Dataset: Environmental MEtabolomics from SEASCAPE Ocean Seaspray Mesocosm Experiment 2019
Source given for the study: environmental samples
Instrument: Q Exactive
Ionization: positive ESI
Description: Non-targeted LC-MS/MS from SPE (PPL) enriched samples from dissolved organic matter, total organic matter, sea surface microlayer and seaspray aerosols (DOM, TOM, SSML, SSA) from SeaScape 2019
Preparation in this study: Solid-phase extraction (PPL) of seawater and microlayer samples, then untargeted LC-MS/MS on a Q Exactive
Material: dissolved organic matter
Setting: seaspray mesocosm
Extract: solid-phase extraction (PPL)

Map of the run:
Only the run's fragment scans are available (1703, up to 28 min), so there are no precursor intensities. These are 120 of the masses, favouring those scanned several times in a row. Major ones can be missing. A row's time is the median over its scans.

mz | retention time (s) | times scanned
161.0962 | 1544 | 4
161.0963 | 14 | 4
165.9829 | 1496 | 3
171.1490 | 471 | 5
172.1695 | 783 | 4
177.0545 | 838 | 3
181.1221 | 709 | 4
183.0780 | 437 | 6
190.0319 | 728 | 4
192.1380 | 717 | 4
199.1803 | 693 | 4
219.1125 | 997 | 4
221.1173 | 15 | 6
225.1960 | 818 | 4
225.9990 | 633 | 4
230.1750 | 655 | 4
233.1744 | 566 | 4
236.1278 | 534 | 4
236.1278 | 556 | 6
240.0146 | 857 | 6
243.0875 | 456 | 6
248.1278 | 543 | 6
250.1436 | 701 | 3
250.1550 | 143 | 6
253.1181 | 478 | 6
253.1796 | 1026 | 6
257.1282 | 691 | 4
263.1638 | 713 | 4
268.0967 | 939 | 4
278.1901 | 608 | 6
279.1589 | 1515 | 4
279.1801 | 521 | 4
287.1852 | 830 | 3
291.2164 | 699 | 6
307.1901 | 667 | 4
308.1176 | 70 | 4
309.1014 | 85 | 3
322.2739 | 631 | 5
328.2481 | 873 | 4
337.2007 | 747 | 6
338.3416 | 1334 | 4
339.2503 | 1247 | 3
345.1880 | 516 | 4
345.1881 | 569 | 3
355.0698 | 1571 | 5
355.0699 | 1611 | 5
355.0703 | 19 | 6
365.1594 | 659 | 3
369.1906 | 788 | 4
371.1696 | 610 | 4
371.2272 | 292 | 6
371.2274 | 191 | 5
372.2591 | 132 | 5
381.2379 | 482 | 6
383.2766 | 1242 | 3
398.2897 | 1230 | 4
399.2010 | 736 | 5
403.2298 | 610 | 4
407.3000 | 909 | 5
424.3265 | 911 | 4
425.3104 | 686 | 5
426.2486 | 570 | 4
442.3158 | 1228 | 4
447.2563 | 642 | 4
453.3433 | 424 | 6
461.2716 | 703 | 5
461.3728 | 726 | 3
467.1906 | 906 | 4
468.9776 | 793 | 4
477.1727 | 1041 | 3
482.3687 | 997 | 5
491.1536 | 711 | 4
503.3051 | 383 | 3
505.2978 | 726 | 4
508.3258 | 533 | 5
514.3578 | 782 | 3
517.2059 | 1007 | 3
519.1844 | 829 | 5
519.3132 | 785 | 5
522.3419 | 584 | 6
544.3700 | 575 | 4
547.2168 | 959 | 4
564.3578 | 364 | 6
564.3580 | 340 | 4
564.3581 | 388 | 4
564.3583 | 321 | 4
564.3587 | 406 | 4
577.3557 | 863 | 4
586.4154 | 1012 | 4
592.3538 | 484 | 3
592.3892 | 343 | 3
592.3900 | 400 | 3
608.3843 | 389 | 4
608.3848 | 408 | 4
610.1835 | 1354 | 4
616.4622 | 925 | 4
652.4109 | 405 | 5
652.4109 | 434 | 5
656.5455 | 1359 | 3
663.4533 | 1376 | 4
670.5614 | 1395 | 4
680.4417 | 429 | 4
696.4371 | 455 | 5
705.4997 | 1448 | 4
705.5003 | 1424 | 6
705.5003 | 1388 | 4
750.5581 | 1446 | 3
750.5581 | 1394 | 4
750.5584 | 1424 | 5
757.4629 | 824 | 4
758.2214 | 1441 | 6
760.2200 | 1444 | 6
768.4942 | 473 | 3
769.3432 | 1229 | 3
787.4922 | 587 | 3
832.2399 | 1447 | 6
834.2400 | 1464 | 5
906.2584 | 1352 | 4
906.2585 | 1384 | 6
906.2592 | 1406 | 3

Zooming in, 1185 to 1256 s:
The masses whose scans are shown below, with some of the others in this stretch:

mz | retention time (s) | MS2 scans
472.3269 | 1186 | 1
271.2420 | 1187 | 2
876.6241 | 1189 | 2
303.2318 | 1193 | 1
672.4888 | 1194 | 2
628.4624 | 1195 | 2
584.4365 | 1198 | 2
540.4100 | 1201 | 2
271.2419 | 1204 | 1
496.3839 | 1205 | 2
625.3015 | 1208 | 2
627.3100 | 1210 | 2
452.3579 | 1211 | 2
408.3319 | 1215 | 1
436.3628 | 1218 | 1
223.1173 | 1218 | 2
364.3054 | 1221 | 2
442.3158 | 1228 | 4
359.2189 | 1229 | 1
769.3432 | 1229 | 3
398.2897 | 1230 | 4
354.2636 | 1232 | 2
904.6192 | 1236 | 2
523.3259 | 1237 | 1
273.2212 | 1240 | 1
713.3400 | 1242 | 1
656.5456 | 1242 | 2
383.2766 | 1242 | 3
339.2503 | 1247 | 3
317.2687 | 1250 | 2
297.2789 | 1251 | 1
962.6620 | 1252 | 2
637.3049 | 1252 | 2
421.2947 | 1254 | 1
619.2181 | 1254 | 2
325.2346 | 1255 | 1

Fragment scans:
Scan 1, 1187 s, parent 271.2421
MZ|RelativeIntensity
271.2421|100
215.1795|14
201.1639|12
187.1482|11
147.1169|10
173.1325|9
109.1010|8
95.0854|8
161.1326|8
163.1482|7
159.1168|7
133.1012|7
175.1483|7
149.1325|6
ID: Ion formula C20H31+; adduct and structure open.
Peak assignments: m/z 95.0854 C7H11+ | m/z 109.1010 C8H13+ | m/z 133.1012 C10H13+ | m/z 147.1169 C11H15+ | m/z 149.1325 C11H17+ | m/z 159.1168 C12H15+ | m/z 161.1326 C12H17+ | m/z 163.1482 C12H19+ | m/z 173.1325 C13H17+ | m/z 175.1483 C13H19+ | m/z 187.1482 C14H19+ | m/z 201.1639 C15H21+ | m/z 215.1795 C16H23+ | m/z 271.2421 C20H31+ precursor

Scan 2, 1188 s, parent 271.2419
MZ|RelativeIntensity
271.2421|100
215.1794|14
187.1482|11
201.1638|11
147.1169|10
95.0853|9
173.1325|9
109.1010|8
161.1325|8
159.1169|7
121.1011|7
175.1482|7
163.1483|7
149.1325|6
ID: Ion formula C20H31+; adduct and structure open.
Peak assignments: m/z 95.0853 C7H11+ | m/z 109.1010 C8H13+ | m/z 121.1011 C9H13+ | m/z 147.1169 C11H15+ | m/z 149.1325 C11H17+ | m/z 159.1169 C12H15+ | m/z 161.1325 C12H17+ | m/z 163.1483 C12H19+ | m/z 173.1325 C13H17+ | m/z 175.1482 C13H19+ | m/z 187.1482 C14H19+ | m/z 201.1638 C15H21+ | m/z 215.1794 C16H23+ | m/z 271.2421 C20H31+ precursor

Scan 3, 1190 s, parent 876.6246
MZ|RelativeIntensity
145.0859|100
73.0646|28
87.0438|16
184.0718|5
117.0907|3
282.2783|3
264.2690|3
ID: Small ions: 145.0859 C7H13O3+, 87.0438 C4H7O2+, 73.0646 C4H9O+. No confident formula. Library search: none.

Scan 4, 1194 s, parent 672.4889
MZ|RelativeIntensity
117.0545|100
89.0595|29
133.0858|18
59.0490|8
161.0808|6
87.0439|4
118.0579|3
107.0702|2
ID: [M+NH4]+ of C33H66O12; a weak lead is CCCCCCCCCCCCOCCOCCOCCOCCOCCOCCOCCOCCOCCOCC(=O)OC or something close to it. Likely class: Carboxylic acids and derivatives.
Peak assignments: m/z 59.0490 C3H7O+ | m/z 87.0439 C4H7O2+ | m/z 89.0595 C4H9O2+ | m/z 117.0545 C5H9O3+ | m/z 133.0858 C6H13O3+ | m/z 161.0808 C7H13O4+

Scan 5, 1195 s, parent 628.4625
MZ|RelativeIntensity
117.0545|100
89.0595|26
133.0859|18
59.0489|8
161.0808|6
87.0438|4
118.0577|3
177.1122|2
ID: [M+NH4]+ of C31H62O11; a weak lead is CCCCCCCCCCCCOCCOCCOCCOCCOCCOCCOCCOCCOCC(=O)OC or something close to it. Likely class: Carboxylic acids and derivatives.
Peak assignments: m/z 59.0489 C3H7O+ | m/z 89.0595 C4H9O2+ | m/z 117.0545 C5H9O3+ | m/z 133.0859 C6H13O3+ | m/z 161.0808 C7H13O4+

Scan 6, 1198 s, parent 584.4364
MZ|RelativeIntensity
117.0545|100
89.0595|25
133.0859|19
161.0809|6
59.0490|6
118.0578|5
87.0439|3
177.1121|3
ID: [M+NH4]+ of C29H58O10; a weak lead is CCCCCCCCCCCCOCCOCCOCCOCCOCCOCCOCCOCC(=O)OC or something close to it. Likely class: Carboxylic acids and derivatives.
Peak assignments: m/z 59.0490 C3H7O+ | m/z 89.0595 C4H9O2+ | m/z 117.0545 C5H9O3+ | m/z 133.0859 C6H13O3+ | m/z 161.0809 C7H13O4+

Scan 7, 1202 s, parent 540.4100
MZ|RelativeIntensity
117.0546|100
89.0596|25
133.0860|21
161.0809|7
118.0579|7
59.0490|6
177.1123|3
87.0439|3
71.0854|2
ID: [M+NH4]+ of C27H54O9; probably CCCCCCCCCCCCOCCOCCOCCOCCOCCOCCOCC(=O)OC or a near isomer. Likely class: Carboxylic acids and derivatives.
Peak assignments: m/z 59.0490 C3H7O+ | m/z 89.0596 C4H9O2+ | m/z 117.0546 C5H9O3+ | m/z 133.0860 C6H13O3+ | m/z 161.0809 C7H13O4+

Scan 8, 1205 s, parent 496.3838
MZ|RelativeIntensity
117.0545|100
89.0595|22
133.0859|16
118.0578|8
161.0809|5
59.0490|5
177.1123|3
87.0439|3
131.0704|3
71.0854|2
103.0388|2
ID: [M+NH4]+ of C25H50O8; probably CCCCCCCCCCCCOCCOCCOCCOCCOCCOCC(=O)OC or a near isomer. Likely class: Carboxylic acids and derivatives.
Peak assignments: m/z 59.0490 C3H7O+ | m/z 89.0595 C4H9O2+ | m/z 117.0545 C5H9O3+ | m/z 133.0859 C6H13O3+ | m/z 161.0809 C7H13O4+

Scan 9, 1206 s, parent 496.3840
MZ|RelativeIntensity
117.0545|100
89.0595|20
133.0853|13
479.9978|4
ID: Likely formula C25H50O8 ([M+NH4]+, ion C25H54NO8+).
Possible structures for C25H50O8 [M+NH4]+ (probability): 55% CCCCCCCCCCCCOCCOCCOCCOCCOCCOCC(=O)OC | 45% something else
Peak assignments: m/z 89.0595 C4H9O2+ | m/z 117.0545 C5H9O3+ | m/z 133.0853 C6H13O3+

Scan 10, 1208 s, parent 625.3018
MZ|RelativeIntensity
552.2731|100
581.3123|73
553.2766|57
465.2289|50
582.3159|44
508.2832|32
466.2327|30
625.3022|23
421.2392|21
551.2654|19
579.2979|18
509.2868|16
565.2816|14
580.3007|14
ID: Likely formula C36H40N4O6 ([M+H]+, ion C36H41N4O6+).
Possible structures for C36H40N4O6 [M+H]+ (probability): 22% C=Cc1c(C)c2cc3nc(c(CC(=O)OC)c4nc(cc5[nH]c(cc1[nH]2)c(C)c5CC)C(C)=C4C(=O)O)C(CCC(=O)OC)C3C | 78% something else
Peak assignments: m/z 466.2327 C26H32N3O5+ | m/z 508.2832 C34H38NO3+ | m/z 551.2654 C33H35N4O4+ | m/z 552.2731 C35H38NO5+ | m/z 581.3123 C35H41N4O4+ | m/z 625.3022 C36H41N4O6+ precursor

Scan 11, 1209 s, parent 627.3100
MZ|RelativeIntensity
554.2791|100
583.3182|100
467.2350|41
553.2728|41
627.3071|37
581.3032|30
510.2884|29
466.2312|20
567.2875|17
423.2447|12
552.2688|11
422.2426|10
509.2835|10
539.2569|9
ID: Precursor loses CH2O2 to 581.3032, C2H4O2 to 567.2875. Candidate ion formulas, none certain: C34H47N2O7S+ 0.11. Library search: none.

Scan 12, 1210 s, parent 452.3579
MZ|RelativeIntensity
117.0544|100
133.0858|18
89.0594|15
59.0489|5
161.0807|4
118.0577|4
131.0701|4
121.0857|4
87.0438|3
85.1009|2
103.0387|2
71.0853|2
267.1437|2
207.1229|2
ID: [M+NH4]+ of C23H46O7; a weak lead is CCCCCCCCCCCCOCCOCCOCCOCCOCC(=O)OC or something close to it. Likely class: Carboxylic acids and derivatives.
Peak assignments: m/z 59.0489 C3H7O+ | m/z 89.0594 C4H9O2+ | m/z 117.0544 C5H9O3+ | m/z 133.0858 C6H13O3+ | m/z 161.0807 C7H13O4+

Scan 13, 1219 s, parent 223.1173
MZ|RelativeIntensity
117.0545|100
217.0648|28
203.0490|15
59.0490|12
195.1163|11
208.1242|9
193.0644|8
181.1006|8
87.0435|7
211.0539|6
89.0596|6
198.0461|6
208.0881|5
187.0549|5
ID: Likely formula C9H18O6 ([M+H]+, ion C9H19O6+).
Peak assignments: m/z 59.0490 C3H7O+ | m/z 87.0435 C4H7O2+ | m/z 89.0596 C4H9O2+ | m/z 117.0545 C5H9O3+

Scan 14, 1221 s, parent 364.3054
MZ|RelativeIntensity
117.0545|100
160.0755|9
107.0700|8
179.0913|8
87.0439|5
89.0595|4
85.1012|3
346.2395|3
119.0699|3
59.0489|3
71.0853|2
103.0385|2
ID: [M+NH4]+ of C19H38O5; a weak lead is methyl 2-[2-(2-dodecoxyethoxy)ethoxy]acetate, CCCCCCCCCCCCOCCOCCOCC(=O)OC or something close to it.
Peak assignments: m/z 87.0439 C4H7O2+ | m/z 107.0700 C4H11O3+ | m/z 117.0545 C5H9O3+ | m/z 179.0913 C7H15O5+

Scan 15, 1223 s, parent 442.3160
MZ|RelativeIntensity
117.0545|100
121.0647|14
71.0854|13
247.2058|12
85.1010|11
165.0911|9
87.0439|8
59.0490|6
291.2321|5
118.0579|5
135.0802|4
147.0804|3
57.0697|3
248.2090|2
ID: [M+NH4]+ of C24H40O6; a weak lead is CCCCCCCCCc1ccc(OCCOCCOCCOCC(=O)OC)cc1 or something close to it. Likely class: Phenol ethers.
Possible structures for C24H40O6 [M+NH4]+ (probability): 43% CCCCCCCCCc1ccc(OCCOCCOCCOCC(=O)OC)cc1 | 4% CCCCCCC(C)(C)c1ccc(OCCOCCOCCOCC(=O)OC)cc1 (in silico) | 53% something else
Peak assignments: m/z 59.0490 C3H7O+ | m/z 71.0854 C5H11+ | m/z 85.1010 C6H13+ | m/z 87.0439 C4H7O2+ | m/z 117.0545 C5H9O3+ | m/z 121.0647 C8H9O+ | m/z 135.0802 C9H11O+ | m/z 165.0911 C10H13O2+ | m/z 247.2058 C17H27O+ | m/z 291.2321 C19H31O2+

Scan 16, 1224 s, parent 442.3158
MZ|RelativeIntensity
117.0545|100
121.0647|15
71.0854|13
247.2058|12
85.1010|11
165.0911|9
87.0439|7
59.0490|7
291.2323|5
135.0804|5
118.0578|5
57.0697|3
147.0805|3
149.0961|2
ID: [M+NH4]+ of C24H40O6; a weak lead is CCCCCCCCCc1ccc(OCCOCCOCCOCC(=O)OC)cc1 or something close to it. Likely class: Phenol ethers.
Possible structures for C24H40O6 [M+NH4]+ (probability): 43% CCCCCCCCCc1ccc(OCCOCCOCCOCC(=O)OC)cc1 | 4% CCCCCCC(C)(C)c1ccc(OCCOCCOCCOCC(=O)OC)cc1 (in silico) | 53% something else
Peak assignments: m/z 59.0490 C3H7O+ | m/z 71.0854 C5H11+ | m/z 85.1010 C6H13+ | m/z 87.0439 C4H7O2+ | m/z 117.0545 C5H9O3+ | m/z 121.0647 C8H9O+ | m/z 135.0804 C9H11O+ | m/z 165.0911 C10H13O2+ | m/z 247.2058 C17H27O+ | m/z 291.2323 C19H31O2+

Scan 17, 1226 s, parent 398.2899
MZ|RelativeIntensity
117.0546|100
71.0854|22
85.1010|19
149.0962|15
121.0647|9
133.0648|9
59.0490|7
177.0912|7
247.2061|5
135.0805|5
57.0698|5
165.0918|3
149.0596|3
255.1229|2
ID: Ion formula C22H40NO5+; adduct and structure open.
Peak assignments: m/z 57.0698 C4H9+ | m/z 59.0490 C3H7O+ | m/z 71.0854 C5H11+ | m/z 85.1010 C6H13+ | m/z 117.0546 C5H9O3+ | m/z 121.0647 C8H9O+ | m/z 133.0648 C9H9O+ | m/z 135.0805 C9H11O+ | m/z 149.0962 C10H13O+ | m/z 177.0912 C11H13O2+ | m/z 247.2061 C17H27O+

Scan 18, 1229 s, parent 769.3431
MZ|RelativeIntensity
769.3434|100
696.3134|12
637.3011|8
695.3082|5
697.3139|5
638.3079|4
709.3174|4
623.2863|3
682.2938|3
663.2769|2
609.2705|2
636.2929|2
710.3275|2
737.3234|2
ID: Precursor loses C5H8O4 to 637.3011, C6H10O4 to 623.2863. No confident formula. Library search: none.

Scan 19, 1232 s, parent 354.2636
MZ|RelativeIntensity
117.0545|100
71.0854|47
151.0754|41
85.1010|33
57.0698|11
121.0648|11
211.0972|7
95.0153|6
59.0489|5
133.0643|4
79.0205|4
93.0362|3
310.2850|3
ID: Ion formula C20H36NO4+; adduct and structure open.
Peak assignments: m/z 57.0698 C4H9+ | m/z 59.0489 C3H7O+ | m/z 71.0854 C5H11+ | m/z 85.1010 C6H13+ | m/z 117.0545 C5H9O3+ | m/z 121.0648 C8H9O+ | m/z 133.0643 C9H9O+ | m/z 151.0754 C9H11O2+ | m/z 211.0972 C11H15O4+

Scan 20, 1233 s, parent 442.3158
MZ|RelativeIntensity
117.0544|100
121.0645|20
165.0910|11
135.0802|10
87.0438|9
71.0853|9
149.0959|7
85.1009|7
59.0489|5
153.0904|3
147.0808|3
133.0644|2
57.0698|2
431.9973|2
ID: [M+NH4]+ of C24H40O6; a weak lead is CCCCCCCCCc1ccc(OCCOCCOCCOCC(=O)OC)cc1 or something close to it.
Possible structures for C24H40O6 [M+NH4]+ (probability): 43% CCCCCCCCCc1ccc(OCCOCCOCCOCC(=O)OC)cc1 | 4% CCCCCCC(C)(C)c1ccc(OCCOCCOCCOCC(=O)OC)cc1 (in silico) | 53% something else
Peak assignments: m/z 59.0489 C3H7O+ | m/z 71.0853 C5H11+ | m/z 85.1009 C6H13+ | m/z 87.0438 C4H7O2+ | m/z 117.0544 C5H9O3+ | m/z 121.0645 C8H9O+ | m/z 135.0802 C9H11O+ | m/z 149.0959 C10H13O+ | m/z 165.0910 C10H13O2+

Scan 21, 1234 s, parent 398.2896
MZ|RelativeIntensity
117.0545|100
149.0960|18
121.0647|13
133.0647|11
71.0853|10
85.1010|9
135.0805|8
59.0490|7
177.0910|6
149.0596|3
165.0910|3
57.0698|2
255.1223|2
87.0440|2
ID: Ion formula C22H40NO5+; adduct and structure open. Likely class: Phenol ethers.
Peak assignments: m/z 59.0490 C3H7O+ | m/z 71.0853 C5H11+ | m/z 85.1010 C6H13+ | m/z 117.0545 C5H9O3+ | m/z 121.0647 C8H9O+ | m/z 133.0647 C9H9O+ | m/z 135.0805 C9H11O+ | m/z 149.0960 C10H13O+ | m/z 177.0910 C11H13O2+

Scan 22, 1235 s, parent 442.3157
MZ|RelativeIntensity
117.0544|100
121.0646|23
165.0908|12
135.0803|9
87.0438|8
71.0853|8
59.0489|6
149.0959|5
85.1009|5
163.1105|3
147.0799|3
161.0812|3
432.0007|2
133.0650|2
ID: [M+NH4]+ of C24H40O6; a weak lead is CCCCCCCCCc1ccc(OCCOCCOCCOCC(=O)OC)cc1 or something close to it. Likely class: Phenol ethers.
Possible structures for C24H40O6 [M+NH4]+ (probability): 43% CCCCCCCCCc1ccc(OCCOCCOCCOCC(=O)OC)cc1 | 4% CCCCCCC(C)(C)c1ccc(OCCOCCOCCOCC(=O)OC)cc1 (in silico) | 53% something else
Peak assignments: m/z 59.0489 C3H7O+ | m/z 71.0853 C5H11+ | m/z 85.1009 C6H13+ | m/z 87.0438 C4H7O2+ | m/z 117.0544 C5H9O3+ | m/z 121.0646 C8H9O+ | m/z 135.0803 C9H11O+ | m/z 149.0959 C10H13O+ | m/z 165.0908 C10H13O2+

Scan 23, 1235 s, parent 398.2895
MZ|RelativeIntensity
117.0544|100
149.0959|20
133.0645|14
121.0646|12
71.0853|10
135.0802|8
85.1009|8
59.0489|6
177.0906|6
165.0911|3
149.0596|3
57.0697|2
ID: Ion formula C22H40NO5+; adduct and structure open. Likely class: Phenol ethers.
Peak assignments: m/z 59.0489 C3H7O+ | m/z 71.0853 C5H11+ | m/z 85.1009 C6H13+ | m/z 117.0544 C5H9O3+ | m/z 121.0646 C8H9O+ | m/z 133.0645 C9H9O+ | m/z 135.0802 C9H11O+ | m/z 149.0959 C10H13O+ | m/z 177.0906 C11H13O2+

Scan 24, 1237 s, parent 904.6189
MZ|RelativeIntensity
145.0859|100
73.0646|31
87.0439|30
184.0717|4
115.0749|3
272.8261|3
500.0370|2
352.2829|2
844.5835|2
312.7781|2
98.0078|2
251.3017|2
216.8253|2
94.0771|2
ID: Small ions: 145.0859 C7H13O3+, 87.0439 C4H7O2+, 73.0646 C4H9O+. No confident formula. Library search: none.

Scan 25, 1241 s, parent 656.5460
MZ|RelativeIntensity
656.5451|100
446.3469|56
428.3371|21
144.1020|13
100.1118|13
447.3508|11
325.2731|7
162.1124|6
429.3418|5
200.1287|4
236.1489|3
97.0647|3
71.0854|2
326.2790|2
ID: Fragments are those of a DGTS or DGTA betaine lipid. Mass fits DGTS 28:0, C38H73NO7, as [M+H]+. Sum composition; the individual chains are not resolved.
Peak assignments: m/z 71.0854 C5H11+ | m/z 97.0647 C6H9O+ | m/z 100.1118 C6H14N+ | m/z 144.1020 C7H14NO2+ | m/z 162.1124 C7H16NO3+ | m/z 200.1287 C10H18NO3+ | m/z 236.1489 C10H22NO5+ | m/z 325.2731 C20H37O3+ | m/z 428.3371 C24H46NO5+ | m/z 446.3469 C24H48NO6+ | m/z 656.5451 C38H74NO7+ precursor

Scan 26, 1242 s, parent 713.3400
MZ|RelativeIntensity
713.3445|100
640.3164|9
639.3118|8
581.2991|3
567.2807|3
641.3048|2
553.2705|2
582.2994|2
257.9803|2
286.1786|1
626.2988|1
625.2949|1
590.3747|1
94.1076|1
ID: Precursor loses C5H8O4 to 581.2991, C6H10O4 to 567.2807. No confident formula. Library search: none.

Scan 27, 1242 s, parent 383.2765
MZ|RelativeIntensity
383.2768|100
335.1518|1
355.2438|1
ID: Best ion formula, uncertain: C20H40NaO5+. Another ion of the same compound would help confirm this.

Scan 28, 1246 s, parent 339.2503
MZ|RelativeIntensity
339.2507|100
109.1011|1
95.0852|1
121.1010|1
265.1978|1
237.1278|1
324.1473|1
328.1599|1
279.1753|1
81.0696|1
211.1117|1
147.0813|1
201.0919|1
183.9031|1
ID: [M+Na]+ of C18H36O4; a weak lead is 9,10-Dihydroxystearic acid, CCCCCCCCC(O)C(O)CCCCCCCC(=O)O or something close to it.

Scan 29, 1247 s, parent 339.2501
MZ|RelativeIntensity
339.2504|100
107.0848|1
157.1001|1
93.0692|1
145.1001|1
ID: Best ion formula, uncertain: C18H36NaO4+.
Possible structures for C18H36O4 [M+Na]+ (probability): 36% 9,10-Dihydroxystearic acid, CCCCCCCCC(O)C(O)CCCCCCCC(=O)O | 64% something else
Peak assignments: m/z 93.0692 C7H9+ | m/z 107.0848 C8H11+ | m/z 145.1001 C11H13+ | m/z 339.2504 C18H36NaO4+ precursor

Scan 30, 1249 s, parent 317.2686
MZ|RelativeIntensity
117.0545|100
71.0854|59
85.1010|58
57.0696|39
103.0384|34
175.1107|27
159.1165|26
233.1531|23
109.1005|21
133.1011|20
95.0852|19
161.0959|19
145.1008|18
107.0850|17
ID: Appears at about the same time as scan 28, and the two masses fit one molecule, C18H36O4, as [M+Na]+ there and [M+H]+ here. So this ion is probably C18H37O4+.
Peak assignments: m/z 57.0696 C4H9+ | m/z 71.0854 C5H11+ | m/z 85.1010 C6H13+ | m/z 95.0852 C7H11+ | m/z 103.0384 C4H7O3+ | m/z 107.0850 C8H11+ | m/z 109.1005 C8H13+ | m/z 117.0545 C5H9O3+ | m/z 133.1011 C10H13+ | m/z 145.1008 C11H13+ | m/z 159.1165 C12H15+

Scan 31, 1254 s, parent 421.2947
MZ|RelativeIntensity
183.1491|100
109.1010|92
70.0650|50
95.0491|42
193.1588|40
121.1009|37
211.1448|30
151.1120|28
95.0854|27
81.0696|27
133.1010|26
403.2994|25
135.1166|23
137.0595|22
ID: Small ions: 151.1120 C10H15O+, 137.0595 C8H9O2+, 135.1166 C10H15+, 133.1010 C10H13+, 121.1009 C9H13+, 109.1010 C8H13+, 95.0854 C7H11+, 95.0491 C6H7O+, 81.0696 C6H9+, 70.0650 C4H8N+. Commonly read as 70.0650 (proline immonium), though other structures fit. No confident formula. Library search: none.

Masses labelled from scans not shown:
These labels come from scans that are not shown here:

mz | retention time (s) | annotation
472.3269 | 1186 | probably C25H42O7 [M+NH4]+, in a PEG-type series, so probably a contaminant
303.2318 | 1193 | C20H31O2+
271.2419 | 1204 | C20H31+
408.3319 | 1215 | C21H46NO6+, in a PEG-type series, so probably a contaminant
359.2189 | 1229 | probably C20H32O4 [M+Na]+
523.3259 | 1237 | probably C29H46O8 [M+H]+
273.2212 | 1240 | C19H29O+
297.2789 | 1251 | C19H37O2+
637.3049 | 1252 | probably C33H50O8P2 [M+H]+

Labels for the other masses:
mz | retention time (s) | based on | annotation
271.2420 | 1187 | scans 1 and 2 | C20H31+
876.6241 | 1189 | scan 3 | unknown
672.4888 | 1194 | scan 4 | tentatively CCCCCCCCCCCCOCCOCCOCCOCCOCCOCCOCCOCCOCCOCC(=O)OC or an isomer, C33H66O12 [M+NH4]+, usually a lab contaminant
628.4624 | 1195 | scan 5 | tentatively CCCCCCCCCCCCOCCOCCOCCOCCOCCOCCOCCOCCOCC(=O)OC or an isomer, C31H62O11 [M+NH4]+, usually a lab contaminant
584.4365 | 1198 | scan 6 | tentatively CCCCCCCCCCCCOCCOCCOCCOCCOCCOCCOCCOCC(=O)OC or an isomer, C29H58O10 [M+NH4]+, usually a lab contaminant
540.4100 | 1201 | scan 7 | likely CCCCCCCCCCCCOCCOCCOCCOCCOCCOCCOCC(=O)OC or an isomer, C27H54O9 [M+NH4]+, usually a lab contaminant
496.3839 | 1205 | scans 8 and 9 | likely CCCCCCCCCCCCOCCOCCOCCOCCOCCOCC(=O)OC or an isomer, C25H50O8 [M+NH4]+, usually a lab contaminant
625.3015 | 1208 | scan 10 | probably C36H40N4O6 [M+H]+
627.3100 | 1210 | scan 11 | unknown
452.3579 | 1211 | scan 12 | tentatively CCCCCCCCCCCCOCCOCCOCCOCCOCC(=O)OC or an isomer, C23H46O7 [M+NH4]+, usually a lab contaminant
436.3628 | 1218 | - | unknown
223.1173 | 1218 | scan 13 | probably C9H18O6 [M+H]+
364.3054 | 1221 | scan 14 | tentatively methyl 2-[2-(2-dodecoxyethoxy)ethoxy]acetate or an isomer, C19H38O5 [M+NH4]+, usually a lab contaminant
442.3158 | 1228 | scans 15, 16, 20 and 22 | tentatively CCCCCCCCCc1ccc(OCCOCCOCCOCC(=O)OC)cc1 or an isomer, C24H40O6 [M+NH4]+, usually a lab contaminant
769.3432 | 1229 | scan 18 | unknown
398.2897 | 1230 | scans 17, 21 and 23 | C22H40NO5+
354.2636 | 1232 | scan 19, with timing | probably [M+NH4]+ of the molecule that gives 359.2189 (C20H32O4)
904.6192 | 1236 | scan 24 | unknown
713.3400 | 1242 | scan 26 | unknown
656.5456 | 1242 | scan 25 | DGTS 28:0, C38H73NO7 [M+H]+
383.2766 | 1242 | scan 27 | tentatively C20H40NaO5+
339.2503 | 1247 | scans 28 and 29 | tentatively 9,10-Dihydroxystearic acid or an isomer, C18H36O4 [M+Na]+
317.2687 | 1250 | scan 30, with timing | probably [M+H]+ of the molecule that gives 339.2503 (tentatively 9,10-Dihydroxystearic acid or an isomer)
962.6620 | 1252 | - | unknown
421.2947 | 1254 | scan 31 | unknown
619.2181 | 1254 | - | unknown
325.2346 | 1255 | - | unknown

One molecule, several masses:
- At 1229 s, 2 masses probably come from one molecule, C20H32O4: 359.2189 [M+Na]+ and 354.2636 [M+NH4]+.
- At 1247 s, 2 masses probably come from one molecule, tentatively 9,10-Dihydroxystearic acid or an isomer (C18H36O4): 339.2503 [M+Na]+ and 317.2687 [M+H]+.